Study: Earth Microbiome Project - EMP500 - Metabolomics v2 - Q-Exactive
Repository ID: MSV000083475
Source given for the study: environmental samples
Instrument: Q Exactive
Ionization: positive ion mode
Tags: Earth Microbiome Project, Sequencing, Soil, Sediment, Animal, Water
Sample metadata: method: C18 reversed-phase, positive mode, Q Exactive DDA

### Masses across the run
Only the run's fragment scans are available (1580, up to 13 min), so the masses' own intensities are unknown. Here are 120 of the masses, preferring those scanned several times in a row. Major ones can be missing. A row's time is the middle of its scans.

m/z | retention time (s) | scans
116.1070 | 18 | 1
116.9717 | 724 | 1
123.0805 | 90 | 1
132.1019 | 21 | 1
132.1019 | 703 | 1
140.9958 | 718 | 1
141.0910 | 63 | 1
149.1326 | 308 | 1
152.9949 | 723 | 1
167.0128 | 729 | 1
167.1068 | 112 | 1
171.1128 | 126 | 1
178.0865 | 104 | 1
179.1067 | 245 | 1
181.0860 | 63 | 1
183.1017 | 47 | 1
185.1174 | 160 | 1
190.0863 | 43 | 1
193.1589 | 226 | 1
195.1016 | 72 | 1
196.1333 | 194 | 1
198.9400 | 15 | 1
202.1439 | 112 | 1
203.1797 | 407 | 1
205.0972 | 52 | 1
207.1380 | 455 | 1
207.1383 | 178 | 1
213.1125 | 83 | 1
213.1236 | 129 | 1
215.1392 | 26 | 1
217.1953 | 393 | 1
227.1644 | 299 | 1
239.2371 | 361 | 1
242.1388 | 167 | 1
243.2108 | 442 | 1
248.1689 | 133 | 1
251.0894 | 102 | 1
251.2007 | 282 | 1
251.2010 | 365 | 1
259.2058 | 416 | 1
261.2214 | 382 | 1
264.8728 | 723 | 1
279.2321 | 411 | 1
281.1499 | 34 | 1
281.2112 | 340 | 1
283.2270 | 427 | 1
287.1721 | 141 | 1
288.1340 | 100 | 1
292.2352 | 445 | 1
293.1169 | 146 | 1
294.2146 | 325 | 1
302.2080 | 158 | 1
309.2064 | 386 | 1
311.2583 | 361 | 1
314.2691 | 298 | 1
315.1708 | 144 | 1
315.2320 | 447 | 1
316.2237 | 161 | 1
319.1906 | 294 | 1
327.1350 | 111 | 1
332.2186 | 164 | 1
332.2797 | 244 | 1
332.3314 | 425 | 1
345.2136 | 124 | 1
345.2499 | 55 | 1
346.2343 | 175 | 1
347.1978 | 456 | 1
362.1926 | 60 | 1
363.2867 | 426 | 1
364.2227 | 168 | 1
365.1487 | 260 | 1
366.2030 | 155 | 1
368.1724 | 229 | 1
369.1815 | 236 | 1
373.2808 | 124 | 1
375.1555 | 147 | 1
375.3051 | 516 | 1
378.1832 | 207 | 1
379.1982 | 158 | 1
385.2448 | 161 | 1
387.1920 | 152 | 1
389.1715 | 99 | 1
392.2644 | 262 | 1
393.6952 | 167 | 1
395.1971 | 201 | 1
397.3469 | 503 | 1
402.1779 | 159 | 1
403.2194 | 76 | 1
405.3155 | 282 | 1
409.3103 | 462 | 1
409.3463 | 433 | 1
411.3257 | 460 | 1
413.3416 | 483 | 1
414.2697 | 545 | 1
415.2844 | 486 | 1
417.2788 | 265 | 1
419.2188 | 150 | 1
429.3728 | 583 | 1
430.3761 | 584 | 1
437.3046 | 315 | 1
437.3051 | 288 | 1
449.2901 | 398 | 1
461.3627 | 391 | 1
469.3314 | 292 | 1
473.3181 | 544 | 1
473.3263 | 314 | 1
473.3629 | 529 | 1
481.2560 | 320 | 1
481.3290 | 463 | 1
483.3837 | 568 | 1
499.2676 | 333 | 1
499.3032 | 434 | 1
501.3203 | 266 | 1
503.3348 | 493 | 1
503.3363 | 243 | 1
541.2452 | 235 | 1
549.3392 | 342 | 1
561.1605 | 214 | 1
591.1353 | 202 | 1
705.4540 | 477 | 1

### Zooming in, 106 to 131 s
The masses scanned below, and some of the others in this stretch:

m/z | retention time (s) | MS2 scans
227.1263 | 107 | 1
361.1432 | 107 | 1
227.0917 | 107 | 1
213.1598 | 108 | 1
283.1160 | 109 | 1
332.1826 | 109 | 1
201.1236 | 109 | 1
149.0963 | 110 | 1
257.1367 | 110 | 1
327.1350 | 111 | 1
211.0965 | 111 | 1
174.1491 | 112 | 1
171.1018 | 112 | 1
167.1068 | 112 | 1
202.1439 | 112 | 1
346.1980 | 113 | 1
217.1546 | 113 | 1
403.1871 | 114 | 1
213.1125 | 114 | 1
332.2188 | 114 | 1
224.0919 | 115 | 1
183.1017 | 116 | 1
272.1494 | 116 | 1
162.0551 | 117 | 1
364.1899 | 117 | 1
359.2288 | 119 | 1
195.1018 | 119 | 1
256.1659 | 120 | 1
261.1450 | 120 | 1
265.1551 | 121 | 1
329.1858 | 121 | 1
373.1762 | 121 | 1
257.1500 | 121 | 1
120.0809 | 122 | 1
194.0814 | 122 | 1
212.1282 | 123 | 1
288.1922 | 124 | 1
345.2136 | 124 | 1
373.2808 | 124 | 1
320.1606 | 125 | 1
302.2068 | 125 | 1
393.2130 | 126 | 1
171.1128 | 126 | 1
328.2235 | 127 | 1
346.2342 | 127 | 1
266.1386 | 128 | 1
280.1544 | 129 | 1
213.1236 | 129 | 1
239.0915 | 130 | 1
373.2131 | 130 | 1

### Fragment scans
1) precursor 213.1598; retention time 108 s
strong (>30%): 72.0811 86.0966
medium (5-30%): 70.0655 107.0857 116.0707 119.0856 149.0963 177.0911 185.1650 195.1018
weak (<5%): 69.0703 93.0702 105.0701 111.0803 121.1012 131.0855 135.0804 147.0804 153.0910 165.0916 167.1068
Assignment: Ion formula C11H21N2O2+; adduct and structure open.
Peak formulas, by exact mass: m/z 185.1650 C10H21N2O+ (CO lost) | m/z 149.0963 C10H13O+ | m/z 119.0856 C9H11+ | m/z 116.0707 C5H10NO2+ (C6H11N lost) | m/z 107.0857 C8H11+ | m/z 86.0966 C5H12N+ | m/z 72.0811 C4H10N+ | m/z 70.0655 C4H8N+

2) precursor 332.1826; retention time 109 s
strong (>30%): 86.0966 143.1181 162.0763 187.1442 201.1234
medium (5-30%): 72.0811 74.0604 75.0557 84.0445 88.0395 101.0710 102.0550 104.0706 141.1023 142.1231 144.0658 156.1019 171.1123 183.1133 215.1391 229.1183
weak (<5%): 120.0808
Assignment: Ion C14H26N3O6+, likely [M+H]+ of C14H25N3O6; structure open.
Peak formulas, by exact mass: m/z 229.1183 C10H17N2O4+ | m/z 215.1391 C10H19N2O3+ | m/z 201.1234 C9H17N2O3+ | m/z 187.1442 C9H19N2O2+ | m/z 183.1133 C9H15N2O2+ | m/z 171.1123 C8H15N2O2+ | m/z 162.0763 C6H12NO4+ | m/z 156.1019 C8H14NO2+ | m/z 144.0658 C6H10NO3+ | m/z 143.1181 C7H15N2O+ | m/z 142.1231 C8H16NO+ | m/z 141.1023 C7H13N2O+ | m/z 120.0808 C8H10N+ | m/z 104.0706 C4H10NO2+ | m/z 102.0550 C4H8NO2+ | m/z 101.0710 C4H9N2O+ | m/z 88.0395 C3H6NO2+ | m/z 86.0966 C5H12N+ | m/z 84.0445 C4H6NO+ | m/z 75.0557 C2H7N2O+ | m/z 74.0604 C3H8NO+ | m/z 72.0811 C4H10N+

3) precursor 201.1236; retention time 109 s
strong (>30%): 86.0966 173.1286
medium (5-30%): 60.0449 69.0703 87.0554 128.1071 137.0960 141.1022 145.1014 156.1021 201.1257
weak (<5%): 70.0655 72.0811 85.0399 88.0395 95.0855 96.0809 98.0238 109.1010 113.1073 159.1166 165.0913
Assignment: Ion formula C9H17N2O3+; adduct and structure open. Class: Carboxylic acids and derivatives.
Peak formulas, by exact mass: m/z 201.1257 C9H17N2O3+ precursor | m/z 173.1286 C8H17N2O2+ (CO lost) | m/z 156.1021 C8H14NO2+ (CH3NO lost) | m/z 141.1022 C7H13N2O+ (C2H4O2 lost) | m/z 128.1071 C7H14NO+ (C2H3NO2 lost) | m/z 113.1073 C6H13N2+ (C3H4O3 lost) | m/z 88.0395 C3H6NO2+ | m/z 87.0554 C3H7N2O+ | m/z 86.0966 C5H12N+ | m/z 69.0703 C5H9+ | m/z 60.0449 C2H6NO+

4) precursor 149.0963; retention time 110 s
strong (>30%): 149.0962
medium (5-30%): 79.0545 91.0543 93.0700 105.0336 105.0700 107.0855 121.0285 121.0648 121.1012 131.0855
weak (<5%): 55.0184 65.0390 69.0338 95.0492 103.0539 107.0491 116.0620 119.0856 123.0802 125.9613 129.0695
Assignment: Ion formula C10H13O+; adduct and structure open. Possibly formed in the source.
Peak formulas, by exact mass: m/z 149.0962 C10H13O+ precursor | m/z 131.0855 C10H11+ (H2O lost) | m/z 123.0802 C8H11O+ (C2H2 lost) | m/z 121.0648 C8H9O+ (C2H4 lost) | m/z 119.0856 C9H11+ (CH2O lost) | m/z 116.0620 C9H8+• | m/z 107.0855 C8H11+ (C2H2O lost) | m/z 107.0491 C7H7O+ (C3H6 lost) | m/z 105.0700 C8H9+ (C2H4O lost) | m/z 105.0336 C7H5O+ (C3H8 lost) | m/z 103.0539 C8H7+ (C2H6O lost) | m/z 95.0492 C6H7O+ (C4H6 lost) | m/z 93.0700 C7H9+ (C3H4O lost) | m/z 91.0543 C7H7+ (C3H6O lost) | m/z 79.0545 C6H7+ (C4H6O lost) | m/z 69.0338 C4H5O+ (C6H8 lost) | m/z 65.0390 C5H5+ (C5H8O lost) | m/z 55.0184 C3H3O+ (C7H10 lost)

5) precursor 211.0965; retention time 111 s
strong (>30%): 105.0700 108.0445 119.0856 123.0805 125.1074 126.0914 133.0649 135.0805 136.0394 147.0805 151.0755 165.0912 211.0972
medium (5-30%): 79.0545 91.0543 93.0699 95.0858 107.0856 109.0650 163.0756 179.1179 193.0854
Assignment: Ion formula C11H15O4+; adduct and structure open.
Peak formulas, by exact mass: m/z 211.0972 C11H15O4+ precursor | m/z 193.0854 C11H13O3+ (H2O lost) | m/z 165.0912 C10H13O2+ (CH2O2 lost) | m/z 163.0756 C10H11O2+ (CH4O2 lost) | m/z 151.0755 C9H11O2+ (C2H4O2 lost) | m/z 147.0805 C10H11O+ (CH2O2 + H2O lost) | m/z 135.0805 C9H11O+ (C2H4O3 lost) | m/z 133.0649 C9H9O+ (C2H6O3 lost) | m/z 123.0805 C8H11O+ (C3H4O3 lost) | m/z 119.0856 C9H11+ (C2H4O4 lost) | m/z 109.0650 C7H9O+ | m/z 107.0856 C8H11+ | m/z 105.0700 C8H9+ | m/z 95.0858 C7H11+ | m/z 93.0699 C7H9+ | m/z 91.0543 C7H7+ | m/z 79.0545 C6H7+

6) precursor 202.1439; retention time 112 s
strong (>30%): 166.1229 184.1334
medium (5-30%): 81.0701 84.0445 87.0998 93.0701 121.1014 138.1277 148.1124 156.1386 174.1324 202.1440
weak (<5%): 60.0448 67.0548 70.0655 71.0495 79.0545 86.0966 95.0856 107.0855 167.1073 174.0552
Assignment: Ion C10H20NO3+, likely [M+H]+ of C10H19NO3; structure open.
Structure candidates for C10H19NO3 [M+H]+, most likely first: 10-amino-9-oxodecanoic acid, NCC(=O)CCCCCCCC(=O)O (10%) | something else (90%)
Peak formulas, by exact mass: m/z 202.1440 C10H20NO3+ precursor | m/z 184.1334 C10H18NO2+ (H2O lost) | m/z 166.1229 C10H16NO+ (2 H2O lost) | m/z 156.1386 C9H18NO+ (CH2O2 lost) | m/z 148.1124 C10H14N+ (3 H2O lost) | m/z 138.1277 C9H16N+ (CH2O2 + H2O lost) | m/z 107.0855 C8H11+ | m/z 93.0701 C7H9+ | m/z 86.0966 C5H12N+ | m/z 84.0445 C4H6NO+ | m/z 81.0701 C6H9+ | m/z 71.0495 C4H7O+ | m/z 70.0655 C4H8N+ | m/z 67.0548 C5H7+ | m/z 60.0448 C2H6NO+

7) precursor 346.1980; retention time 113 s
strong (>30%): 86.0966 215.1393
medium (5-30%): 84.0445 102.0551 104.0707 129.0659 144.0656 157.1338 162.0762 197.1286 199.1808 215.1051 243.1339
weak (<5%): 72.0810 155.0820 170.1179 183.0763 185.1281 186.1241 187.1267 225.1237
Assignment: Ion C15H28N3O6+, likely [M+H]+ of C15H27N3O6; structure open.
Peak formulas, by exact mass: m/z 243.1339 C11H19N2O4+ | m/z 215.1393 C10H19N2O3+ | m/z 199.1808 C11H23N2O+ | m/z 197.1286 C10H17N2O2+ | m/z 185.1281 C9H17N2O2+ | m/z 162.0762 C6H12NO4+ | m/z 157.1338 C8H17N2O+ | m/z 144.0656 C6H10NO3+ | m/z 129.0659 C5H9N2O2+ | m/z 104.0707 C4H10NO2+ | m/z 102.0551 C4H8NO2+ | m/z 86.0966 C5H12N+ | m/z 84.0445 C4H6NO+

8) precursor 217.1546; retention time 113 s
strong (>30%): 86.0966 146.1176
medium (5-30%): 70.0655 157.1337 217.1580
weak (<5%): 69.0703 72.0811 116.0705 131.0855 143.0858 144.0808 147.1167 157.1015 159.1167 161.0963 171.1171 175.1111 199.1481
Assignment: Ion C10H21N2O3+, likely [M+H]+ of C10H20N2O3; structure open. Class: Carboxylic acids and derivatives.
Peak formulas, by exact mass: m/z 157.1337 C8H17N2O+ (C2H4O2 lost) | m/z 146.1176 C7H16NO2+ (C3H5NO lost) | m/z 86.0966 C5H12N+ | m/z 72.0811 C4H10N+ | m/z 70.0655 C4H8N+

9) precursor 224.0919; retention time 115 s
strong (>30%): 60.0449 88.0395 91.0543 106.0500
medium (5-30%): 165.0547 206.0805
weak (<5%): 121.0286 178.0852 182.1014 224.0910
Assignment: Ion C11H14NO4+, likely [M+H]+ of C11H13NO4; structure open.
Structure candidates for C11H13NO4 [M+H]+, most likely first: phenylacetylserine, O=C(Cc1ccccc1)NC(CO)C(=O)O (23%) | something else (77%)
Peak formulas, by exact mass: m/z 224.0910 C11H14NO4+ precursor | m/z 206.0805 C11H12NO3+ (H2O lost) | m/z 165.0547 C9H9O3+ (C2H5NO lost) | m/z 106.0500 C3H8NO3+ | m/z 91.0543 C7H7+ | m/z 88.0395 C3H6NO2+ | m/z 60.0449 C2H6NO+

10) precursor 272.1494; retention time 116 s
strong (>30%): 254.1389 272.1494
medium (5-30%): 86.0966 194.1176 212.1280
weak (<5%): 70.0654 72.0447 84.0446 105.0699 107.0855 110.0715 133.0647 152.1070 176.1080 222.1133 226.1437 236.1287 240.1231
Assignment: Ion C13H22NO5+, likely [M+H]+ of C13H21NO5; structure open.
Peak formulas, by exact mass: m/z 272.1494 C13H22NO5+ precursor | m/z 254.1389 C13H20NO4+ (H2O lost) | m/z 222.1133 C12H16NO3+ | m/z 212.1280 C11H18NO3+ (C2H4O2 lost) | m/z 194.1176 C11H16NO2+ (C2H6O3 lost) | m/z 176.1080 C11H14NO+ | m/z 86.0966 C5H12N+

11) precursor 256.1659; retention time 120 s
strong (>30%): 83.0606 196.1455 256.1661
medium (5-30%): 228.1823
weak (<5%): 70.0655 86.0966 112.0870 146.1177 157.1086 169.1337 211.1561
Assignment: Tentative composition C12H22N3O3+. This ion alone may not settle the call.
Peak formulas, by exact mass: m/z 256.1661 C12H22N3O3+ precursor | m/z 196.1455 C10H18N3O+ (C2H4O2 lost) | m/z 86.0966 C5H12N+ | m/z 83.0606 C4H7N2+

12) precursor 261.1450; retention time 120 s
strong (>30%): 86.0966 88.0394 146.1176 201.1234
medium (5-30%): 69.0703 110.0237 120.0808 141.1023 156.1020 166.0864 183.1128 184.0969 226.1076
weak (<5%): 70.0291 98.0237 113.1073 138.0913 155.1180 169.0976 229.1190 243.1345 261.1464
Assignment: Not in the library, but it fragments like aspartylleucine (CC(C)CC(NC(=O)C(N)CC(=O)O)C(=O)O) offset by +14.0157 = +CH2. That gives C11H20N2O5 ([M+H]+). Likely change: one more CH2 (methylated form or homolog). The scaffold is a hypothesis.
Peak formulas, by exact mass: m/z 261.1464 C11H21N2O5+ precursor | m/z 243.1345 C11H19N2O4+ (H2O lost) | m/z 229.1190 C10H17N2O4+ (CH4O lost) | m/z 226.1076 C11H16NO4+ (H2O + NH3 lost) | m/z 201.1234 C9H17N2O3+ (C2H4O2 lost) | m/z 184.0969 C9H14NO3+ (C2H7NO2 lost) | m/z 183.1128 C9H15N2O2+ (C2H6O3 lost) | m/z 169.0976 C8H13N2O2+ (C3H8O3 lost) | m/z 166.0864 C9H12NO2+ | m/z 156.1020 C8H14NO2+ | m/z 155.1180 C8H15N2O+ | m/z 146.1176 C7H16NO2+ | m/z 141.1023 C7H13N2O+ | m/z 120.0808 C8H10N+ | m/z 113.1073 C6H13N2+ | m/z 110.0237 C5H4NO2+ | m/z 98.0237 C4H4NO2+ | m/z 88.0394 C3H6NO2+ | m/z 86.0966 C5H12N+ | m/z 70.0291 C3H4NO+ | m/z 69.0703 C5H9+

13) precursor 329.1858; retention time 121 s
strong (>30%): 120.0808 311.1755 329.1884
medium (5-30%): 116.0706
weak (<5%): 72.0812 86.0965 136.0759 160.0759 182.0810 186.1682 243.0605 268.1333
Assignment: Ion C19H25N2O3+, likely [M+H]+ of C19H24N2O3; structure open.
Structure candidates for C19H24N2O3 [M+H]+, most likely first: CC1C(CO)C2CC3c4[nH]c5ccc(O)cc5c4CC(C2CO)N31 (10%) | CCC12CCCN3CCC(=O)c4ccccc4N(C(=O)C31)C(O)C2 (6%) | CC=C1CN2CCC3(O)c4ccccc4N4C(CO)C1CC2C43O (in silico) (3%) | something else (81%)
Peak formulas, by exact mass: m/z 329.1884 C19H25N2O3+ precursor | m/z 311.1755 C19H23N2O2+ (H2O lost) | m/z 160.0759 C10H10NO+ | m/z 120.0808 C8H10N+ | m/z 116.0706 C5H10NO2+ | m/z 86.0965 C5H12N+

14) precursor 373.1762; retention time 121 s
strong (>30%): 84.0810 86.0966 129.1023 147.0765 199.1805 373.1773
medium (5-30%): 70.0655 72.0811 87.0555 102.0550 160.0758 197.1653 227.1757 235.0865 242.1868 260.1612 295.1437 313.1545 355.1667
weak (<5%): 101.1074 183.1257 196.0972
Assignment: Best formula C20H24N2O5 as [M+H]+; not identified further.
Peak formulas, by exact mass: m/z 373.1773 C20H25N2O5+ precursor | m/z 313.1545 C18H21N2O3+ (C2H4O2 lost) | m/z 295.1437 C18H19N2O2+ (C2H6O3 lost) | m/z 160.0758 C10H10NO+ | m/z 147.0765 C5H11N2O3+ | m/z 129.1023 C6H13N2O+ | m/z 102.0550 C4H8NO2+ | m/z 87.0555 C3H7N2O+ | m/z 86.0966 C5H12N+ | m/z 84.0810 C5H10N+ | m/z 72.0811 C4H10N+ | m/z 70.0655 C4H8N+

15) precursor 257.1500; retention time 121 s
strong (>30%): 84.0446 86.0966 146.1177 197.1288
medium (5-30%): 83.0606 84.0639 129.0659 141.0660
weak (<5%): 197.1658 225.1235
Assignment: Ion C12H21N2O4+, likely [M+H]+ of C12H20N2O4; structure open. Class: Carboxylic acids and derivatives.
Structure candidates for C12H20N2O4 [M+H]+, most likely first: Pyroglutamylleucine methyl ester, COC(=O)C(CC(C)C)NC(=O)C1CCC(=O)N1 (18%) | something else (82%)
Peak formulas, by exact mass: m/z 225.1235 C11H17N2O3+ (CH4O lost) | m/z 197.1288 C10H17N2O2+ (C2H4O2 lost) | m/z 146.1177 C7H16NO2+ | m/z 141.0660 C6H9N2O2+ | m/z 129.0659 C5H9N2O2+ | m/z 86.0966 C5H12N+ | m/z 84.0446 C4H6NO+ | m/z 83.0606 C4H7N2+

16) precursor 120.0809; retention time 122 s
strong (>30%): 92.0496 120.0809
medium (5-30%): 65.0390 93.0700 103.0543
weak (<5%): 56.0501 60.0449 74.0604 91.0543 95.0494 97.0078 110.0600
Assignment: Ion formula C8H10N+; adduct and structure open. Possibly formed in the source.
Peak formulas, by exact mass: m/z 120.0809 C8H10N+ precursor | m/z 103.0543 C8H7+ (NH3 lost) | m/z 93.0700 C7H9+ (HCN lost) | m/z 92.0496 C6H6N+ (C2H4 lost) | m/z 91.0543 C7H7+ (CH3N lost) | m/z 65.0390 C5H5+ (C3H5N lost)

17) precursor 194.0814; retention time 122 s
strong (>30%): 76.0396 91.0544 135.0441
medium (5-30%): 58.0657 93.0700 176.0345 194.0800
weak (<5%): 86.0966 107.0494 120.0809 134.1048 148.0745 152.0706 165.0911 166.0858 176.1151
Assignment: Best structure, with high confidence: Phenylacetylglycine, O=C(O)CNC(=O)Cc1ccccc1 (C10H11NO3, [M+H]+). Class: Carboxylic acids and derivatives.
Structure candidates for C10H11NO3 [M+H]+, most likely first: Phenylacetylglycine, O=C(O)CNC(=O)Cc1ccccc1 (91%) | something else (9%)
Peak formulas, by exact mass: m/z 194.0800 C10H12NO3+ precursor | m/z 135.0441 C8H7O2+ (C2H5NO lost) | m/z 93.0700 C7H9+ | m/z 91.0544 C7H7+ benzyl/tropylium | m/z 76.0396 C2H6NO2+ | m/z 58.0657 C3H8N+

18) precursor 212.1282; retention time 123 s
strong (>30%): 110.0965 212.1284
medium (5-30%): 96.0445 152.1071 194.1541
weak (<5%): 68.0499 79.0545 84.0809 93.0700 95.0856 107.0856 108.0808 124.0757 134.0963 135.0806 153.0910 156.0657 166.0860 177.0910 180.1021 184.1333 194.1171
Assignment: Ion formula C11H18NO3+; adduct and structure open.
Peak formulas, by exact mass: m/z 212.1284 C11H18NO3+ precursor | m/z 194.1171 C11H16NO2+ (H2O lost) | m/z 184.1333 C10H18NO2+ (CO lost) | m/z 177.0910 C11H13O2+ (H2O + NH3 lost) | m/z 156.0657 C7H10NO3+ (C4H8 lost) | m/z 152.1071 C9H14NO+ (C2H4O2 lost) | m/z 134.0963 C9H12N+ (C2H6O3 lost) | m/z 110.0965 C7H12N+ | m/z 107.0856 C8H11+ | m/z 96.0445 C5H6NO+ | m/z 93.0700 C7H9+

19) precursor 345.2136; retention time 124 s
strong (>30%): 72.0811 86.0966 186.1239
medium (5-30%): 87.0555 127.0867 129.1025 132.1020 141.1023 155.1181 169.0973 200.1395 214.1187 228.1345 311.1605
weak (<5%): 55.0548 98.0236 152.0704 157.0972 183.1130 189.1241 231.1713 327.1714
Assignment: Ion C15H29N4O5+, likely [M+H]+ of C15H28N4O5; structure open.
Structure candidates for C15H28N4O5 [M+H]+, most likely first: Asn-Val-Ile, CCC(C)C(NC(=O)C(NC(=O)C(N)CC(N)=O)C(C)C)C(=O)O (11%) | Asn-Val-Leu, CC(C)CC(NC(=O)C(NC(=O)C(N)CC(N)=O)C(C)C)C(=O)O (5%) | something else (84%)
Peak formulas, by exact mass: m/z 228.1345 C10H18N3O3+ | m/z 214.1187 C9H16N3O3+ | m/z 200.1395 C9H18N3O2+ | m/z 186.1239 C8H16N3O2+ | m/z 183.1130 C9H15N2O2+ | m/z 169.0973 C8H13N2O2+ | m/z 157.0972 C7H13N2O2+ | m/z 155.1181 C8H15N2O+ | m/z 141.1023 C7H13N2O+ | m/z 132.1020 C6H14NO2+ | m/z 129.1025 C6H13N2O+ | m/z 127.0867 C6H11N2O+ | m/z 87.0555 C3H7N2O+ | m/z 86.0966 C5H12N+ | m/z 72.0811 C4H10N+

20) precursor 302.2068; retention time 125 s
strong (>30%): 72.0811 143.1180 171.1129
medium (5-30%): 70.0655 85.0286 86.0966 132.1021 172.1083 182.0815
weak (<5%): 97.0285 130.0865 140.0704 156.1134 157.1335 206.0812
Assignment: Ion C14H28N3O4+, likely [M+H]+ of C14H27N3O4; structure open.
Structure candidates for C14H27N3O4 [M+H]+, most likely first: Ala-Val-Ile, CCC(C)C(NC(=O)C(NC(=O)C(C)N)C(C)C)C(=O)O (17%) | Ala-Val-Leu, CC(C)CC(NC(=O)C(NC(=O)C(C)N)C(C)C)C(=O)O (12%) | something else (71%)
Peak formulas, by exact mass: m/z 172.1083 C7H14N3O2+ | m/z 171.1129 C8H15N2O2+ | m/z 156.1134 C7H14N3O+ | m/z 143.1180 C7H15N2O+ | m/z 132.1021 C6H14NO2+ | m/z 86.0966 C5H12N+ | m/z 85.0286 C4H5O2+ | m/z 72.0811 C4H10N+ | m/z 70.0655 C4H8N+

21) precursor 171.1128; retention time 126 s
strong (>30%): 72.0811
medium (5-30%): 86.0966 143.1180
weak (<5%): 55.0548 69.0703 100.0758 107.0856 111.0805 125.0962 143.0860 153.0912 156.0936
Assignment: Ion formula C8H15N2O2+; adduct and structure open.
Peak formulas, by exact mass: m/z 143.1180 C7H15N2O+ (CO lost) | m/z 86.0966 C5H12N+ (C3H3NO2 lost) | m/z 72.0811 C4H10N+ (C4H5NO2 lost)

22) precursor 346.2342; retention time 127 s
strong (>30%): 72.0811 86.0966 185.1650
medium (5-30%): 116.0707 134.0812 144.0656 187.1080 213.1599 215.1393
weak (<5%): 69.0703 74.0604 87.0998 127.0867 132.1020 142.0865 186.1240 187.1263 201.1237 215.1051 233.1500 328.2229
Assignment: Ion C16H32N3O5+, likely [M+H]+ of C16H31N3O5; structure open.
Peak formulas, by exact mass: m/z 328.2229 C16H30N3O4+ (H2O lost) | m/z 215.1393 C10H19N2O3+ | m/z 213.1599 C11H21N2O2+ | m/z 201.1237 C9H17N2O3+ | m/z 187.1080 C8H15N2O3+ | m/z 185.1650 C10H21N2O+ | m/z 144.0656 C6H10NO3+ | m/z 134.0812 C5H12NO3+ | m/z 116.0707 C5H10NO2+ | m/z 86.0966 C5H12N+ | m/z 72.0811 C4H10N+

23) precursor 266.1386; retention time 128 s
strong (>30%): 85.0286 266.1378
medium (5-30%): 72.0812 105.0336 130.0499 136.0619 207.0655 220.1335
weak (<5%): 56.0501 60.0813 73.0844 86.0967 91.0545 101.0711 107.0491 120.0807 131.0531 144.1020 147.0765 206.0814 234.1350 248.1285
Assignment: Ion formula C14H20NO4+; adduct and structure open.
Peak formulas, by exact mass: m/z 266.1378 C14H20NO4+ precursor | m/z 220.1335 C13H18NO2+ (CH2O2 lost) | m/z 207.0655 C11H11O4+ (C3H9N lost) | m/z 130.0499 C5H8NO3+ | m/z 105.0336 C7H5O+ | m/z 85.0286 C4H5O2+ | m/z 72.0812 C4H10N+ | m/z 60.0813 C3H10N+

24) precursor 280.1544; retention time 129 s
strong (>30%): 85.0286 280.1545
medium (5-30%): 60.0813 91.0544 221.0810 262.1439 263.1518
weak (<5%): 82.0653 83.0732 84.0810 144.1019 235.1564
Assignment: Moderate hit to Phenylacetyl-carnitine, C[N+](C)(C)CC(CC(=O)O)OC(=O)Cc1ccccc1; C15H22NO4 as [M]+. The formula is firmer than the structure.
Peak formulas, by exact mass: m/z 280.1545 C15H22NO4+ precursor | m/z 221.0810 C12H13O4+ (C3H9N lost) | m/z 144.1019 C7H14NO2+ | m/z 91.0544 C7H7+ | m/z 85.0286 C4H5O2+ | m/z 60.0813 C3H10N+

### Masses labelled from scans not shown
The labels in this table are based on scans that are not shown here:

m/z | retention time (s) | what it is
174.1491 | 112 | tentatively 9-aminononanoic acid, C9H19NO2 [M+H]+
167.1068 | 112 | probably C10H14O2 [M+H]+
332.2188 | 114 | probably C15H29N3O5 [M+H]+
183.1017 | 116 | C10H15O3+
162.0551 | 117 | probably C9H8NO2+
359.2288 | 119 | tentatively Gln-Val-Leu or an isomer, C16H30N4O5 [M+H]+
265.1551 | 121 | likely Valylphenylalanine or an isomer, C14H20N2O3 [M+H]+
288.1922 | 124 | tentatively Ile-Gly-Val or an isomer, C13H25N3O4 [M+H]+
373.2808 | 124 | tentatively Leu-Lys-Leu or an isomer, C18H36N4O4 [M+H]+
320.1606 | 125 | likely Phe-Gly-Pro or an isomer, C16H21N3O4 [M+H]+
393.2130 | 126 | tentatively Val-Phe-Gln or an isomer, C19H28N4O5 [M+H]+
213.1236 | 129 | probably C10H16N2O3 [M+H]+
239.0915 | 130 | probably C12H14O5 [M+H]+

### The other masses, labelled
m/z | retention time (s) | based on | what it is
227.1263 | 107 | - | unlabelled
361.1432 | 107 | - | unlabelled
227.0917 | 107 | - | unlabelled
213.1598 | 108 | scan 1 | C11H21N2O2+
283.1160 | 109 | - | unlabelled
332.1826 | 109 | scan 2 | probably C14H25N3O6 [M+H]+
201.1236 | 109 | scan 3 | C9H17N2O3+
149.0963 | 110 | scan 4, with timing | probably [M+H-H2O]+ of the molecule that gives 167.1068 (C10H14O2)
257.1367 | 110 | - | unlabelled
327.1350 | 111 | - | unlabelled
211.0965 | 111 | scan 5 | C11H15O4+
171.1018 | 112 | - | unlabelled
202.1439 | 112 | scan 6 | probably C10H19NO3 [M+H]+
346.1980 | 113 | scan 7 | probably C15H27N3O6 [M+H]+
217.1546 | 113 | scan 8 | probably C10H20N2O3 [M+H]+
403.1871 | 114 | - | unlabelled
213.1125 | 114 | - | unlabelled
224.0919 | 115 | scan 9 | probably C11H13NO4 [M+H]+
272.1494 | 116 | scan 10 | probably C13H21NO5 [M+H]+
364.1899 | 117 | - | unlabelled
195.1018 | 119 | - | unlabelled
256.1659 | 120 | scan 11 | tentatively C12H22N3O3+
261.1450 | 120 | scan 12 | probably C11H20N2O5 [M+H]+
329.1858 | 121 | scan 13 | probably C19H24N2O3 [M+H]+
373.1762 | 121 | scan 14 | probably C20H24N2O5 [M+H]+
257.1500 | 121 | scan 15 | probably C12H20N2O4 [M+H]+
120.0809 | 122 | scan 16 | C8H10N+
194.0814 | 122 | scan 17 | Phenylacetylglycine, C10H11NO3 [M+H]+
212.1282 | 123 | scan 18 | C11H18NO3+
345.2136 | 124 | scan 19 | probably C15H28N4O5 [M+H]+
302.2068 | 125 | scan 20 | probably C14H27N3O4 [M+H]+
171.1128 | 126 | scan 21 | C8H15N2O2+
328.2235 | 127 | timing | probably [M+H-H2O]+ of the molecule that gives 346.2342 (C16H31N3O5)
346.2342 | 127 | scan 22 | probably C16H31N3O5 [M+H]+
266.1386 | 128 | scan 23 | C14H20NO4+
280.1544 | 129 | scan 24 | tentatively Phenylacetyl-carnitine or an isomer, C15H22NO4 [M]+
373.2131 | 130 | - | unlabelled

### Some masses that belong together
- At 112 s, 2 masses probably come from one molecule, C10H14O2: 167.1068 [M+H]+ and 149.0963 [M+H-H2O]+.
- At 127 s, 2 masses probably come from one molecule, C16H31N3O5: 346.2342 [M+H]+ and 328.2235 [M+H-H2O]+.